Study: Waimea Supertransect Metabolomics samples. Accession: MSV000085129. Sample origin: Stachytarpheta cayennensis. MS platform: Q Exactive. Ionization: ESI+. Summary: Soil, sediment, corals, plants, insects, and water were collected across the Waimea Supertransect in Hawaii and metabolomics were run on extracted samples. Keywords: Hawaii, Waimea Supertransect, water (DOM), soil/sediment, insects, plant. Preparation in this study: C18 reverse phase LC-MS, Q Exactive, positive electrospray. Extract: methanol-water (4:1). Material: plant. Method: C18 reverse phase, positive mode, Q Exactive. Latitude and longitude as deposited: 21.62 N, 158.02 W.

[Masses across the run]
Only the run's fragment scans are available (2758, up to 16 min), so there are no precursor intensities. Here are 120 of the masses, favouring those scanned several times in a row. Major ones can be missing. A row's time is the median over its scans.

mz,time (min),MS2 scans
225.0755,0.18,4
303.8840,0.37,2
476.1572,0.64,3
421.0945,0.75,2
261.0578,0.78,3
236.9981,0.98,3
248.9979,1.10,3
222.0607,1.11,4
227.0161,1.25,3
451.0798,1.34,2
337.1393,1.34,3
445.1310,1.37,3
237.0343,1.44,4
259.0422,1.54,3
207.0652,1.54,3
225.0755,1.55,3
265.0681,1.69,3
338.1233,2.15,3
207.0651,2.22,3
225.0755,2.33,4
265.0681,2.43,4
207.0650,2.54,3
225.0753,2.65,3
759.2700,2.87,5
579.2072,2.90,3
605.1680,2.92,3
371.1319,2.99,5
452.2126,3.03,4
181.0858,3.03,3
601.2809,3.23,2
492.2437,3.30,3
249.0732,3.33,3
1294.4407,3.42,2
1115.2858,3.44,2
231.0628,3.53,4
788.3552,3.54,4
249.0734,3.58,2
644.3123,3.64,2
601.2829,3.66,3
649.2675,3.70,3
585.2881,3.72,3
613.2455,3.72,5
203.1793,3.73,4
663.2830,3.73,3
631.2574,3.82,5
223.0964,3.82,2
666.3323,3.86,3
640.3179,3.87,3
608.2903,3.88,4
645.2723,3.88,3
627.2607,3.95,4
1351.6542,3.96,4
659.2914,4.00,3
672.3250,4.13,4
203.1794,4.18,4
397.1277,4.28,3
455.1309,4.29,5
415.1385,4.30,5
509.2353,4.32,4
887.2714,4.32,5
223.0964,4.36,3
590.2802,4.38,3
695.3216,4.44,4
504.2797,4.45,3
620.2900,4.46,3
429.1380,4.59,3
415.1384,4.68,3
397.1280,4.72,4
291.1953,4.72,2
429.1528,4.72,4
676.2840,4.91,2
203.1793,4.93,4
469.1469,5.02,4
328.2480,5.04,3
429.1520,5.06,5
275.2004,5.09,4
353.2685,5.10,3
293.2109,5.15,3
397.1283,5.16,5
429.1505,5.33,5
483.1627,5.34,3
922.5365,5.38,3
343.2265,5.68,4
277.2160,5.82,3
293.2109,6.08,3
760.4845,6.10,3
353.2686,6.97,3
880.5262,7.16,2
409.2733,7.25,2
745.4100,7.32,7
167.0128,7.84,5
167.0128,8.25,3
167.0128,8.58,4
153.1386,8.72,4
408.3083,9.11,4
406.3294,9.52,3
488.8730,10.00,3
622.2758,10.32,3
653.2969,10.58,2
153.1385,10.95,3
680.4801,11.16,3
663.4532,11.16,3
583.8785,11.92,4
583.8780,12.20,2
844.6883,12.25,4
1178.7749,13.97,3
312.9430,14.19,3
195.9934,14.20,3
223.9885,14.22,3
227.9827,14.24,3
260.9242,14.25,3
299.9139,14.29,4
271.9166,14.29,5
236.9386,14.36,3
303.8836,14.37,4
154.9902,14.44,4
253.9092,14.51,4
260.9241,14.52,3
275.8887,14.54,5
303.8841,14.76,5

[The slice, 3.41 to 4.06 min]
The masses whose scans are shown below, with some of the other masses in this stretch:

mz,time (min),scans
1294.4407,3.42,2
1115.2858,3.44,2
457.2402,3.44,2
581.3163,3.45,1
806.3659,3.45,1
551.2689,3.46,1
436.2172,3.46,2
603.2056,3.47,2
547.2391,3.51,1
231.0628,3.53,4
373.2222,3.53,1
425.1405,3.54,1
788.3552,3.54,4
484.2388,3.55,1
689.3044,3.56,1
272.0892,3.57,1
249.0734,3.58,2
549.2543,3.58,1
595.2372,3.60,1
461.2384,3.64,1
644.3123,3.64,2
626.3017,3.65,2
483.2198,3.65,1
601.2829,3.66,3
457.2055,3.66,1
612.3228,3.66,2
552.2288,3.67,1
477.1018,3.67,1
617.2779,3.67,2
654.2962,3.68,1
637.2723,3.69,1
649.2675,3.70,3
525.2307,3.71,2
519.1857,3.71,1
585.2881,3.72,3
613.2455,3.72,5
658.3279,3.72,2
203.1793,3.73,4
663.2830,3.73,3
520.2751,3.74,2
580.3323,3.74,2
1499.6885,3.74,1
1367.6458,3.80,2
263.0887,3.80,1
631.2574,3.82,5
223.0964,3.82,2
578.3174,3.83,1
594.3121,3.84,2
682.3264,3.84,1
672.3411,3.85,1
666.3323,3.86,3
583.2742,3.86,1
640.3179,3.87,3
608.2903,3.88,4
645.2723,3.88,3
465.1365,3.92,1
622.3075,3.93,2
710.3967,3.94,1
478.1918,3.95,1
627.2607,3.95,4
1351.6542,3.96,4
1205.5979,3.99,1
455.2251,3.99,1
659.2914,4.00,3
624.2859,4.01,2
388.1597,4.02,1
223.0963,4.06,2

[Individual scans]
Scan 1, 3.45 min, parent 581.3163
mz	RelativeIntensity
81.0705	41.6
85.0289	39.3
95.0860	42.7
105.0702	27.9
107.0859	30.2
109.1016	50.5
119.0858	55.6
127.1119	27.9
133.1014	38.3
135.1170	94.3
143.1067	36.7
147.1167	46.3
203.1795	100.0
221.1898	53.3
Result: Ion C27H49O13+, likely [M+H]+ of C27H48O13; structure open.
Annotated peaks:
  221.1898: C15H25O+
  203.1795: C15H23+
  147.1167: C11H15+
  143.1067: C8H15O2+
  135.1170: C10H15+
  133.1014: C10H13+
  127.1119: C8H15O+
  119.0858: C9H11+
  109.1016: C8H13+
  107.0859: C8H11+
  105.0702: C8H9+
  95.0860: C7H11+
  85.0289: C4H5O2+
  81.0705: C6H9+

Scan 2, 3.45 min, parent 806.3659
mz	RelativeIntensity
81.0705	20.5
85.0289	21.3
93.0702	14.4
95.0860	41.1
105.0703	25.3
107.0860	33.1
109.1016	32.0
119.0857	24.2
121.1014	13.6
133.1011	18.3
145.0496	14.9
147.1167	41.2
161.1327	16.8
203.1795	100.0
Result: Low-mass fragments fit 161.1327 C12H17+, 147.1167 C11H15+, 133.1011 C10H13+, 121.1014 C9H13+, 119.0857 C9H11+, 109.1016 C8H13+, 107.0860 C8H11+, 105.0703 C8H9+, 95.0860 C7H11+, 93.0702 C7H9+, 85.0289 C4H5O2+, 81.0705 C6H9+. Formula: undetermined. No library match.

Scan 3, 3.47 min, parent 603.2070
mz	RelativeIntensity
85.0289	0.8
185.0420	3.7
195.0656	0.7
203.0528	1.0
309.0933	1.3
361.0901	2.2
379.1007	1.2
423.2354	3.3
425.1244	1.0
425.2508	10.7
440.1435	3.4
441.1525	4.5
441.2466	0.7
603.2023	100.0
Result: Low-mass fragments fit 85.0289 C4H5O2+. Formula: undetermined. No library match.

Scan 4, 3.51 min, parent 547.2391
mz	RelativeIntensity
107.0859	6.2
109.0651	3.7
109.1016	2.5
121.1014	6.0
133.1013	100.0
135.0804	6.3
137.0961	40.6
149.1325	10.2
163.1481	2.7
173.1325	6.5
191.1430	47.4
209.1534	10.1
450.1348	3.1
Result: Ion C25H39O13+, likely [M+H]+ of C25H38O13; structure open. Class: Fatty Acyls.
Annotated peaks:
  209.1534: C13H21O2+
  191.1430: C13H19O+
  173.1325: C13H17+
  149.1325: C11H17+
  137.0961: C9H13O+
  135.0804: C9H11O+
  133.1013: C10H13+
  121.1014: C9H13+
  107.0859: C8H11+
Candidates for C25H38O13 [M+H]+, with the chance of each:
  CC1=CC(=O)CC(C)(C)C1C=CC(C)OC1OC(CO)C(O)C(O)C1OC1OC(C(=O)O)C(O)C(O)C1O, p=0.18
  CC1=CC(=O)CC(C)(C)C1C=CC(C)OC1OC(CO)C(OC2OC(C(=O)O)C(O)C(O)C2O)C(O)C1O, p=0.15
  CC1=CC(=O)CC(C)(C)C1C=CC(C)OC1OC(CO)C(O)C(OC2OC(C(=O)O)C(O)C(O)C2O)C1O (in silico), p=0.04
  not listed, p=0.63

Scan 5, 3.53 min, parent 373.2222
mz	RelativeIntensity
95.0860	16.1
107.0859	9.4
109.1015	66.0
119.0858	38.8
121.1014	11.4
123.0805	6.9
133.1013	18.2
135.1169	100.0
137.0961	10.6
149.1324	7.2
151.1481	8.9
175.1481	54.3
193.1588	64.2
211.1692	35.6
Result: Ion C19H33O7+, likely [M+H]+ of C19H32O7; structure open.
Annotated peaks:
  211.1692: C13H23O2+
  193.1588: C13H21O+
  175.1481: C13H19+
  151.1481: C11H19+
  149.1324: C11H17+
  137.0961: C9H13O+
  135.1169: C10H15+
  133.1013: C10H13+
  123.0805: C8H11O+
  121.1014: C9H13+
  119.0858: C9H11+
  109.1015: C8H13+
  107.0859: C8H11+
  95.0860: C7H11+
Candidates for C19H32O7 [M+H]+, with the chance of each:
  CC1=CC(=O)CC(C)(C)C1CCC(C)OC1OC(CO)C(O)C(O)C1O, p=0.12
  not listed, p=0.88

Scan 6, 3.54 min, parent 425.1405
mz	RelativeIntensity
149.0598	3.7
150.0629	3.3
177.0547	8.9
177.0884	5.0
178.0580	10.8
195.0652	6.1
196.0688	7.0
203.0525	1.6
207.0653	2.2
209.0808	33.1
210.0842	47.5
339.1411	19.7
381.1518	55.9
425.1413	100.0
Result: Ion C18H26NaO10+, likely [M+Na]+ of C18H26O10; structure open. A better scan would help confirm this.
Annotated peaks:
  425.1413: precursor
  381.1518: C17H26NaO8+ loss of CO2
  339.1411: C15H24NaO7+ loss of C3H2O3
  209.0808: C11H13O4+
  195.0652: C10H11O4+
  177.0884: C9H14NaO2+
  177.0547: C10H9O3+
  149.0598: C9H9O2+

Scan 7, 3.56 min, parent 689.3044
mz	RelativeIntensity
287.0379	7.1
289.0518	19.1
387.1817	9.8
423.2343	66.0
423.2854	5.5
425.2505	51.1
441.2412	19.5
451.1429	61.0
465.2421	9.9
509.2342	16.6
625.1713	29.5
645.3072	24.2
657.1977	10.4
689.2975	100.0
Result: Formula: undetermined. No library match.

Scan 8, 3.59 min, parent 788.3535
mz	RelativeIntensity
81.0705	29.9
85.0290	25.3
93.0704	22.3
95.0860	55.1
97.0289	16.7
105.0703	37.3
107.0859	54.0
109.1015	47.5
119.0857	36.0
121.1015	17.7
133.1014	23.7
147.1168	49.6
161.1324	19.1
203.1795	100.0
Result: Low-mass fragments fit 161.1324 C12H17+, 147.1168 C11H15+, 133.1014 C10H13+, 121.1015 C9H13+, 119.0857 C9H11+, 109.1015 C8H13+, 107.0859 C8H11+, 105.0703 C8H9+, 97.0289 C5H5O2+, 95.0860 C7H11+, 93.0704 C7H9+, 85.0290 C4H5O2+, 81.0705 C6H9+. Formula: undetermined. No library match.

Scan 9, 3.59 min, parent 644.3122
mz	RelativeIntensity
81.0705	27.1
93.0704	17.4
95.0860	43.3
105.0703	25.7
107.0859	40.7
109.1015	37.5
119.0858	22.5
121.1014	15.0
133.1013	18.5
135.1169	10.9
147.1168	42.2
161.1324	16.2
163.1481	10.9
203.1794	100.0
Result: Tentative composition C27H50NO16+. This ion alone may not settle the call.
Annotated peaks:
  203.1794: C15H23+
  163.1481: C12H19+
  161.1324: C12H17+
  147.1168: C11H15+
  135.1169: C10H15+
  133.1013: C10H13+
  121.1014: C9H13+
  119.0858: C9H11+
  109.1015: C8H13+
  107.0859: C8H11+
  105.0703: C8H9+
  95.0860: C7H11+
  93.0704: C7H9+
  81.0705: C6H9+

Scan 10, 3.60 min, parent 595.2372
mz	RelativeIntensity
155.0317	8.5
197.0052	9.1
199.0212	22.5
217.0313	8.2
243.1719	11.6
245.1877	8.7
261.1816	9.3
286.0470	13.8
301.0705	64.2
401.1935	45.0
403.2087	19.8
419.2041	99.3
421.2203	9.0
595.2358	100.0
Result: Tentative composition C27H40NaO13+. This ion alone may not settle the call.
Annotated peaks:
  595.2358: precursor
  421.2203: C21H34NaO7+
  419.2041: C21H32NaO7+
  403.2087: C21H32NaO6+
  401.1935: C21H30NaO6+
  301.0705: C16H13O6+
  286.0470: C15H10O6+•
  245.1877: C15H26NaO+
  243.1719: C15H24NaO+
  217.0313: C6H10NaO7+
  199.0212: C6H8NaO6+
  197.0052: C6H6NaO6+
  155.0317: C5H8NaO4+

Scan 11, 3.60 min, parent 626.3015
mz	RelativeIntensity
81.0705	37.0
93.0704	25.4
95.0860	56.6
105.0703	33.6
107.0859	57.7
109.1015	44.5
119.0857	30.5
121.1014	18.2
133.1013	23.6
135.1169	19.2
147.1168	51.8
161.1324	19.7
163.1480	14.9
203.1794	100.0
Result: Ion C27H48NO15+, likely [M+NH4]+ of C27H44O15; structure open.
Annotated peaks:
  203.1794: C15H23+
  163.1480: C12H19+
  161.1324: C12H17+
  147.1168: C11H15+
  135.1169: C10H15+
  133.1013: C10H13+
  121.1014: C9H13+
  119.0857: C9H11+
  109.1015: C8H13+
  107.0859: C8H11+
  105.0703: C8H9+
  95.0860: C7H11+
  93.0704: C7H9+
  81.0705: C6H9+

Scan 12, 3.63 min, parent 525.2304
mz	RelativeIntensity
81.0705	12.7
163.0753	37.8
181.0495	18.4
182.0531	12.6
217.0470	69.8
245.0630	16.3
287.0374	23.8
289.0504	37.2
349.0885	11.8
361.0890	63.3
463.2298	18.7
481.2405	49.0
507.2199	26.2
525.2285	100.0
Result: Ion C24H38NaO11+, likely [M+Na]+ of C24H38O11; structure open. A better scan would help confirm this.
Annotated peaks:
  525.2285: precursor
  507.2199: C24H36NaO10+ loss of H2O
  481.2405: C23H38NaO9+ loss of CO2
  463.2298: C23H36NaO8+ loss of CH2O3
  287.0374: C9H12NaO9+
  245.0630: C8H14NaO7+
  217.0470: C10H10NaO4+
  181.0495: C9H9O4+
  163.0753: C10H11O2+
  81.0705: C6H9+

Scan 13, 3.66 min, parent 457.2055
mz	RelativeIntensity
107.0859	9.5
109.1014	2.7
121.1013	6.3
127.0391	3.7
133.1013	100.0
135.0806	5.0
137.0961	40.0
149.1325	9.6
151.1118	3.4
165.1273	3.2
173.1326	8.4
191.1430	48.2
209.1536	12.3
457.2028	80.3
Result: Neutral losses: C12H20O10 to 133.1013. Low-mass fragments fit 173.1326 C13H17+, 149.1325 C11H17+, 137.0961 C9H13O+, 133.1013 C10H13+, 121.1013 C9H13+, 107.0859 C8H11+. Candidate ion formulas, none certain: C22H33O10+, score 0.40. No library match.

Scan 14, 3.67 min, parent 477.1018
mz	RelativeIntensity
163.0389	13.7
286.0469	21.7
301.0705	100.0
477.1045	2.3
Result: Ion C22H21O12+, likely [M+H]+ of C22H20O12; structure open. Class: Flavonoids.
Annotated peaks:
  477.1045: precursor
  301.0705: C16H13O6+
  286.0469: C15H10O6+•
  163.0389: C9H7O3+
Candidates for C22H20O12 [M+H]+, with the chance of each:
  Diosmetin 7-glucuronide, COc1ccc(-c2cc(=O)c3c(O)cc(OC4OC(C(=O)O)C(O)C(O)C4O)cc3o2)cc1O, p=0.05
  6-O-Methylscutellarin, COc1c(OC2OC(C(=O)O)C(O)C(O)C2O)cc2oc(-c3ccc(O)cc3)cc(=O)c2c1O, p=0.05
  Chrysoeriol glucuronide, COc1cc(-c2cc(=O)c3c(O)cc(OC4OC(C(=O)O)C(O)C(O)C4O)cc3o2)ccc1O, p=0.04
  not listed, p=0.86

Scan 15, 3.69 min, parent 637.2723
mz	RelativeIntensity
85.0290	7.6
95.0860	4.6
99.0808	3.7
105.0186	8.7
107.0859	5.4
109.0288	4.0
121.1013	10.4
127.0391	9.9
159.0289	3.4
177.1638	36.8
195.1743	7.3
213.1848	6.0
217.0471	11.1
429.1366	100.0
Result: Tentative composition C28H45O16+. This ion alone may not settle the call.

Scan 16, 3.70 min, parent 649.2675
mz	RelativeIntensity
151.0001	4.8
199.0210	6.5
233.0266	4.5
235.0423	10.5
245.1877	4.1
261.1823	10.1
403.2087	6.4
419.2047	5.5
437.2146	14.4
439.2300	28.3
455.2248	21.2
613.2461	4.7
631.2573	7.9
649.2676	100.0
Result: Tentative composition C27H46NaO16+. A better scan would help confirm this.
Annotated peaks:
  649.2676: precursor
  631.2573: C27H44NaO15+ loss of H2O
  455.2248: C21H36NaO9+
  439.2300: C21H36NaO8+
  437.2146: C21H34NaO8+
  419.2047: C21H32NaO7+
  403.2087: C21H32NaO6+
  261.1823: C15H26NaO2+
  245.1877: C15H26NaO+
  235.0423: C6H12NaO8+
  233.0266: C6H10NaO8+
  199.0210: C6H8NaO6+
  151.0001: C5H4NaO4+

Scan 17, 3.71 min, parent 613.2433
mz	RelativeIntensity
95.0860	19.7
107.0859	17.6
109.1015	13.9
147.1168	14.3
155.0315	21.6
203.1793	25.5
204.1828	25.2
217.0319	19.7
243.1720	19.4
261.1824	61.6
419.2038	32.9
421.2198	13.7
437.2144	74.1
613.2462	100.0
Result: Ion C27H42NaO14+, likely [M+Na]+ of C27H42O14; structure open.
Annotated peaks:
  613.2462: precursor
  437.2144: C21H34NaO8+
  421.2198: C21H34NaO7+
  419.2038: C21H32NaO7+
  261.1824: C15H26NaO2+
  243.1720: C15H24NaO+
  217.0319: C6H10NaO7+
  203.1793: C15H23+
  155.0315: C5H8NaO4+
  147.1168: C11H15+
  109.1015: C8H13+
  107.0859: C8H11+
  95.0860: C7H11+

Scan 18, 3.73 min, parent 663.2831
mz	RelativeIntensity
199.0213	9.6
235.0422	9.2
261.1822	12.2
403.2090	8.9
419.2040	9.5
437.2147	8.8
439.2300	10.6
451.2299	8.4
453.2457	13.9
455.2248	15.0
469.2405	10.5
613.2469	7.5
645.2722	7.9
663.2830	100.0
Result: Tentative composition C28H48NaO16+. This ion alone may not settle the call.
Annotated peaks:
  663.2830: precursor
  645.2722: C28H46NaO15+ loss of H2O
  469.2405: C22H38NaO9+
  455.2248: C21H36NaO9+
  453.2457: C22H38NaO8+
  451.2299: C22H36NaO8+
  439.2300: C21H36NaO8+
  437.2147: C21H34NaO8+
  419.2040: C21H32NaO7+
  403.2090: C21H32NaO6+
  261.1822: C15H26NaO2+
  235.0422: C6H12NaO8+
  199.0213: C6H8NaO6+

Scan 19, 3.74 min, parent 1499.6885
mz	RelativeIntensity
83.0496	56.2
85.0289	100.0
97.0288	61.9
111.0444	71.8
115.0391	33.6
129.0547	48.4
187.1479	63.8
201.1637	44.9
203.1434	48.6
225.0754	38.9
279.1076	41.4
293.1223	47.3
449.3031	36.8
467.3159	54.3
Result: Low-mass fragments fit 129.0547 C6H9O3+, 115.0391 C5H7O3+, 111.0444 C6H7O2+, 97.0288 C5H5O2+, 85.0289 C4H5O2+, 83.0496 C5H7O+. Formula: undetermined. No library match.

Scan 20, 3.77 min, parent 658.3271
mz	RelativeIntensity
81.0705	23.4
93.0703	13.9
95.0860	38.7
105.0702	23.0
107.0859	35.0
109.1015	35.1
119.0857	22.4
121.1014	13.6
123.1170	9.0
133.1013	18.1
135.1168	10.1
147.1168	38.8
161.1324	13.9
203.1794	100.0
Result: Tentative composition C28H52NO16+.
Annotated peaks:
  203.1794: C15H23+
  161.1324: C12H17+
  147.1168: C11H15+
  135.1168: C10H15+
  133.1013: C10H13+
  123.1170: C9H15+
  121.1014: C9H13+
  119.0857: C9H11+
  109.1015: C8H13+
  107.0859: C8H11+
  105.0702: C8H9+
  95.0860: C7H11+
  93.0703: C7H9+
  81.0705: C6H9+

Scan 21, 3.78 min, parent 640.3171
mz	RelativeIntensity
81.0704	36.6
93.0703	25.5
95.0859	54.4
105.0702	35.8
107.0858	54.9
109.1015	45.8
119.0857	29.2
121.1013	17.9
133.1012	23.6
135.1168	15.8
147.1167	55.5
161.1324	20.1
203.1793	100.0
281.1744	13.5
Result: Ion C28H50NO15+, likely [M+NH4]+ of C28H46O15; structure open. This ion alone may not settle the call.
Annotated peaks:
  281.1744: C16H25O4+
  203.1793: C15H23+
  161.1324: C12H17+
  147.1167: C11H15+
  135.1168: C10H15+
  133.1012: C10H13+
  121.1013: C9H13+
  119.0857: C9H11+
  109.1015: C8H13+
  107.0858: C8H11+
  105.0702: C8H9+
  95.0859: C7H11+
  93.0703: C7H9+
  81.0704: C6H9+

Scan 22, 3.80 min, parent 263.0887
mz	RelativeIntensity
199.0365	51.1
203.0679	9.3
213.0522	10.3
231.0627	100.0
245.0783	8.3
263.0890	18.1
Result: Tentative composition C12H16NaO5+. Possibly formed in the source.
Annotated peaks:
  263.0890: precursor
  245.0783: C12H14NaO4+ loss of H2O
  231.0627: C11H12NaO4+ loss of CH4O
  203.0679: C10H12NaO3+ loss of C2H4O2

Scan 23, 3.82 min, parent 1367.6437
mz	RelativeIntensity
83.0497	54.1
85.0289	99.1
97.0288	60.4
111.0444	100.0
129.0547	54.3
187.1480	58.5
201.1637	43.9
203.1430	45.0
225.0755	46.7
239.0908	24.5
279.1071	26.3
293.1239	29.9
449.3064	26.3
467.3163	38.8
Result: Tentative composition C64H103O31+.
Annotated peaks:
  467.3163: C30H43O4+
  449.3064: C30H41O3+
  293.1239: C12H21O8+
  279.1071: C11H19O8+
  225.0755: C11H13O5+
  203.1430: C14H19O+
  201.1637: C15H21+
  187.1480: C14H19+
  129.0547: C6H9O3+
  111.0444: C6H7O2+
  97.0288: C5H5O2+
  85.0289: C4H5O2+
  83.0497: C5H7O+

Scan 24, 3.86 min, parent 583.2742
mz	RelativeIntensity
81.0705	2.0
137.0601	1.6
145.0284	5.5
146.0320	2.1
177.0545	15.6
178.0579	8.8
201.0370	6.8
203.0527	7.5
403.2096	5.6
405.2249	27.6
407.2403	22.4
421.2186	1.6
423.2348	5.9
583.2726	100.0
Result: Tentative composition C27H44NaO12+. A better scan would help confirm this.
Annotated peaks:
  583.2726: precursor
  423.2348: C21H36NaO7+
  407.2403: C21H36NaO6+
  405.2249: C21H34NaO6+
  403.2096: C21H32NaO6+
  203.0527: C6H12NaO6+
  201.0370: C6H10NaO6+
  177.0545: C10H9O3+
  145.0284: C9H5O2+
  137.0601: C8H9O2+
  81.0705: C6H9+

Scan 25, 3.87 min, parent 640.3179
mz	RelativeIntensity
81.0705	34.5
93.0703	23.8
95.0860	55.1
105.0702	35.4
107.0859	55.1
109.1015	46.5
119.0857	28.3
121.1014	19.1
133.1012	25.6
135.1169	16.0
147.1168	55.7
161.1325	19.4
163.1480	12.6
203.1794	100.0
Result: Ion C28H50NO15+, likely [M+NH4]+ of C28H46O15; structure open. This ion alone may not settle the call.
Annotated peaks:
  203.1794: C15H23+
  163.1480: C12H19+
  161.1325: C12H17+
  147.1168: C11H15+
  135.1169: C10H15+
  133.1012: C10H13+
  121.1014: C9H13+
  119.0857: C9H11+
  109.1015: C8H13+
  107.0859: C8H11+
  105.0702: C8H9+
  95.0860: C7H11+
  93.0703: C7H9+
  81.0705: C6H9+

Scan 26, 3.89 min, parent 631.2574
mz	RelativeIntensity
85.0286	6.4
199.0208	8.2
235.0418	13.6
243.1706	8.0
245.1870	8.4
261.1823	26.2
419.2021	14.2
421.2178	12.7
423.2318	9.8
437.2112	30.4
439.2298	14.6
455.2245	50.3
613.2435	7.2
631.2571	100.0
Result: Ion C27H44NaO15+, likely [M+Na]+ of C27H44O15; structure open.
Annotated peaks:
  631.2571: precursor
  455.2245: C21H36NaO9+
  439.2298: C21H36NaO8+
  261.1823: C15H26NaO2+
  199.0208: C6H8NaO6+
  85.0286: C4H5O2+

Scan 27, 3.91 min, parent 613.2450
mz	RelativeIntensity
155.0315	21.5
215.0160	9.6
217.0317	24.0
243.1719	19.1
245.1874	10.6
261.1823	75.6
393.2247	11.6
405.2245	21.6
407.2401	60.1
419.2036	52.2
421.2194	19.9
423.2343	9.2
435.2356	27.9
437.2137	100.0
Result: Neutral losses: C6H8O6 to 437.2137. Formula: undetermined. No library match.

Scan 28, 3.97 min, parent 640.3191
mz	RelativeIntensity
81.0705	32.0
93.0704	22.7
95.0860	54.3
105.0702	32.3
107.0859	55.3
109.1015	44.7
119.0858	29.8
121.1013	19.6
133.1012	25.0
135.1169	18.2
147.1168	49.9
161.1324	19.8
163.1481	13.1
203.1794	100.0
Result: Tentative composition C28H50NO15+. This ion alone may not settle the call.
Annotated peaks:
  203.1794: C15H23+
  163.1481: C12H19+
  161.1324: C12H17+
  147.1168: C11H15+
  135.1169: C10H15+
  133.1012: C10H13+
  121.1013: C9H13+
  119.0858: C9H11+
  109.1015: C8H13+
  107.0859: C8H11+
  105.0702: C8H9+
  95.0860: C7H11+
  93.0704: C7H9+
  81.0705: C6H9+

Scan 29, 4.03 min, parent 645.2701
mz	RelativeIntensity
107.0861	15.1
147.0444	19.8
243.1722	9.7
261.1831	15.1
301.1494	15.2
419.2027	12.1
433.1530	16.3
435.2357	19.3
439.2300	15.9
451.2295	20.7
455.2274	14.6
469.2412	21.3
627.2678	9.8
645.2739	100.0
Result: This mass peaks at the same time as that of scan 21, and together they fit one molecule, C28H46O15, as [M+NH4]+ there and [M+Na]+ here. That would make the ion C28H46NaO15+.
Annotated peaks:
  645.2739: precursor
  469.2412: C22H38NaO9+
  451.2295: C22H36NaO8+
  439.2300: C21H36NaO8+
  435.2357: C22H36NaO7+
  301.1494: C11H25O9+
  261.1831: C15H26NaO2+
  243.1722: C15H24NaO+
  147.0444: C9H7O2+
  107.0861: C8H11+

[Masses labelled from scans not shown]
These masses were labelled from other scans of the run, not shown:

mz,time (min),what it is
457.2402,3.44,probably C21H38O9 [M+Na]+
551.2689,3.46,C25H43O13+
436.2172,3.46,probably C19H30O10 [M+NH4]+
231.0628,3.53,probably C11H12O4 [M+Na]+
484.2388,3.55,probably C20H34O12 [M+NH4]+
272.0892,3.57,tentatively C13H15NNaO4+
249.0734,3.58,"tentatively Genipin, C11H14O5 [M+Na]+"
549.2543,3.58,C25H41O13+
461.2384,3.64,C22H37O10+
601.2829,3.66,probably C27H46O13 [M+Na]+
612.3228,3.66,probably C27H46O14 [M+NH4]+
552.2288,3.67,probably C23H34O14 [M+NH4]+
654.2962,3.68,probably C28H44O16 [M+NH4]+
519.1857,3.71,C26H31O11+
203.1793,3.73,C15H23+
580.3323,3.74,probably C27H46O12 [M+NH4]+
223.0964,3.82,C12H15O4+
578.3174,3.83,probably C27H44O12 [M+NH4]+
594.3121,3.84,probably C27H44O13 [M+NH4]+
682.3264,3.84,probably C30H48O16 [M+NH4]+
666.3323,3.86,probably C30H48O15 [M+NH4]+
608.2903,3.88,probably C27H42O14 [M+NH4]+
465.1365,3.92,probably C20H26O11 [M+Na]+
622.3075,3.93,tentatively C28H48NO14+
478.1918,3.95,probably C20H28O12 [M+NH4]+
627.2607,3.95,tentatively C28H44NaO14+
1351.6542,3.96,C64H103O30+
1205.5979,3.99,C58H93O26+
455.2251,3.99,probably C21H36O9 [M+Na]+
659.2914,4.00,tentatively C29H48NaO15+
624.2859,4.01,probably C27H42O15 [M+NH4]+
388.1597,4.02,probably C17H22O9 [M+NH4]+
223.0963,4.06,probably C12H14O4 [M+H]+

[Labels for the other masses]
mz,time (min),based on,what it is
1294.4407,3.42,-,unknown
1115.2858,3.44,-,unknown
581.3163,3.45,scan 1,probably C27H48O13 [M+H]+
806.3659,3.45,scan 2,unknown
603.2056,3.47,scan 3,unknown
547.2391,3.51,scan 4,probably C25H38O13 [M+H]+
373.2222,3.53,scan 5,probably C19H32O7 [M+H]+
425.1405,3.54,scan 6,probably C18H26O10 [M+Na]+
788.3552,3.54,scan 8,unknown
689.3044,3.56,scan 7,unknown
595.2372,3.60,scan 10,tentatively C27H40NaO13+
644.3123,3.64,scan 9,tentatively C27H50NO16+
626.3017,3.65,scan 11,probably C27H44O15 [M+NH4]+
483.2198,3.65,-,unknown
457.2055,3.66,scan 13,unknown
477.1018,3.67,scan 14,probably C22H20O12 [M+H]+
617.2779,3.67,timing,probably [M+Na]+ of the molecule that gives 612.3228 (C27H46O14)
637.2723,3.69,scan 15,tentatively C28H45O16+
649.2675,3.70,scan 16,tentatively C27H46NaO16+
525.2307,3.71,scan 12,probably C24H38O11 [M+Na]+
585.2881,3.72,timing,probably [M+Na]+ of the molecule that gives 580.3323 (C27H46O12)
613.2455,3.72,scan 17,probably C27H42O14 [M+Na]+
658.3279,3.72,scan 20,tentatively C28H52NO16+
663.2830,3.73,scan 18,tentatively C28H48NaO16+
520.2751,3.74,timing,probably [M+NH4]+ of the molecule that gives 525.2307 (C24H38O11)
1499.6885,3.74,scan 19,unknown
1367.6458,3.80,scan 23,tentatively C64H103O31+
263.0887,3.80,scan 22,tentatively C12H16NaO5+
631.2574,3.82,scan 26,probably C27H44O15 [M+Na]+
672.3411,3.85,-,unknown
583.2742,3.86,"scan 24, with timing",probably [M+Na]+ of the molecule that gives 578.3174 (C27H44O12)
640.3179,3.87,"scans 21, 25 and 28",probably C28H46O15 [M+NH4]+
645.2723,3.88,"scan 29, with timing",probably [M+Na]+ of the molecule that gives 640.3179 (C28H46O15)
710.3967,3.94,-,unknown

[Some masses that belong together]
- At 3.66 min, 2 masses probably come from one molecule, C27H46O14: 612.3228 [M+NH4]+ and 617.2779 [M+Na]+.
- At 3.71 min, 2 masses probably come from one molecule, C24H38O11: 525.2307 [M+Na]+ and 520.2751 [M+NH4]+.
- At 3.74 min, 2 masses probably come from one molecule, C27H46O12: 580.3323 [M+NH4]+ and 585.2881 [M+Na]+.
- At 3.83 min, 2 masses probably come from one molecule, C27H44O12: 578.3174 [M+NH4]+ and 583.2742 [M+Na]+.
- At 3.87 min, 2 masses probably come from one molecule, C28H46O15: 640.3179 [M+NH4]+ and 645.2723 [M+Na]+.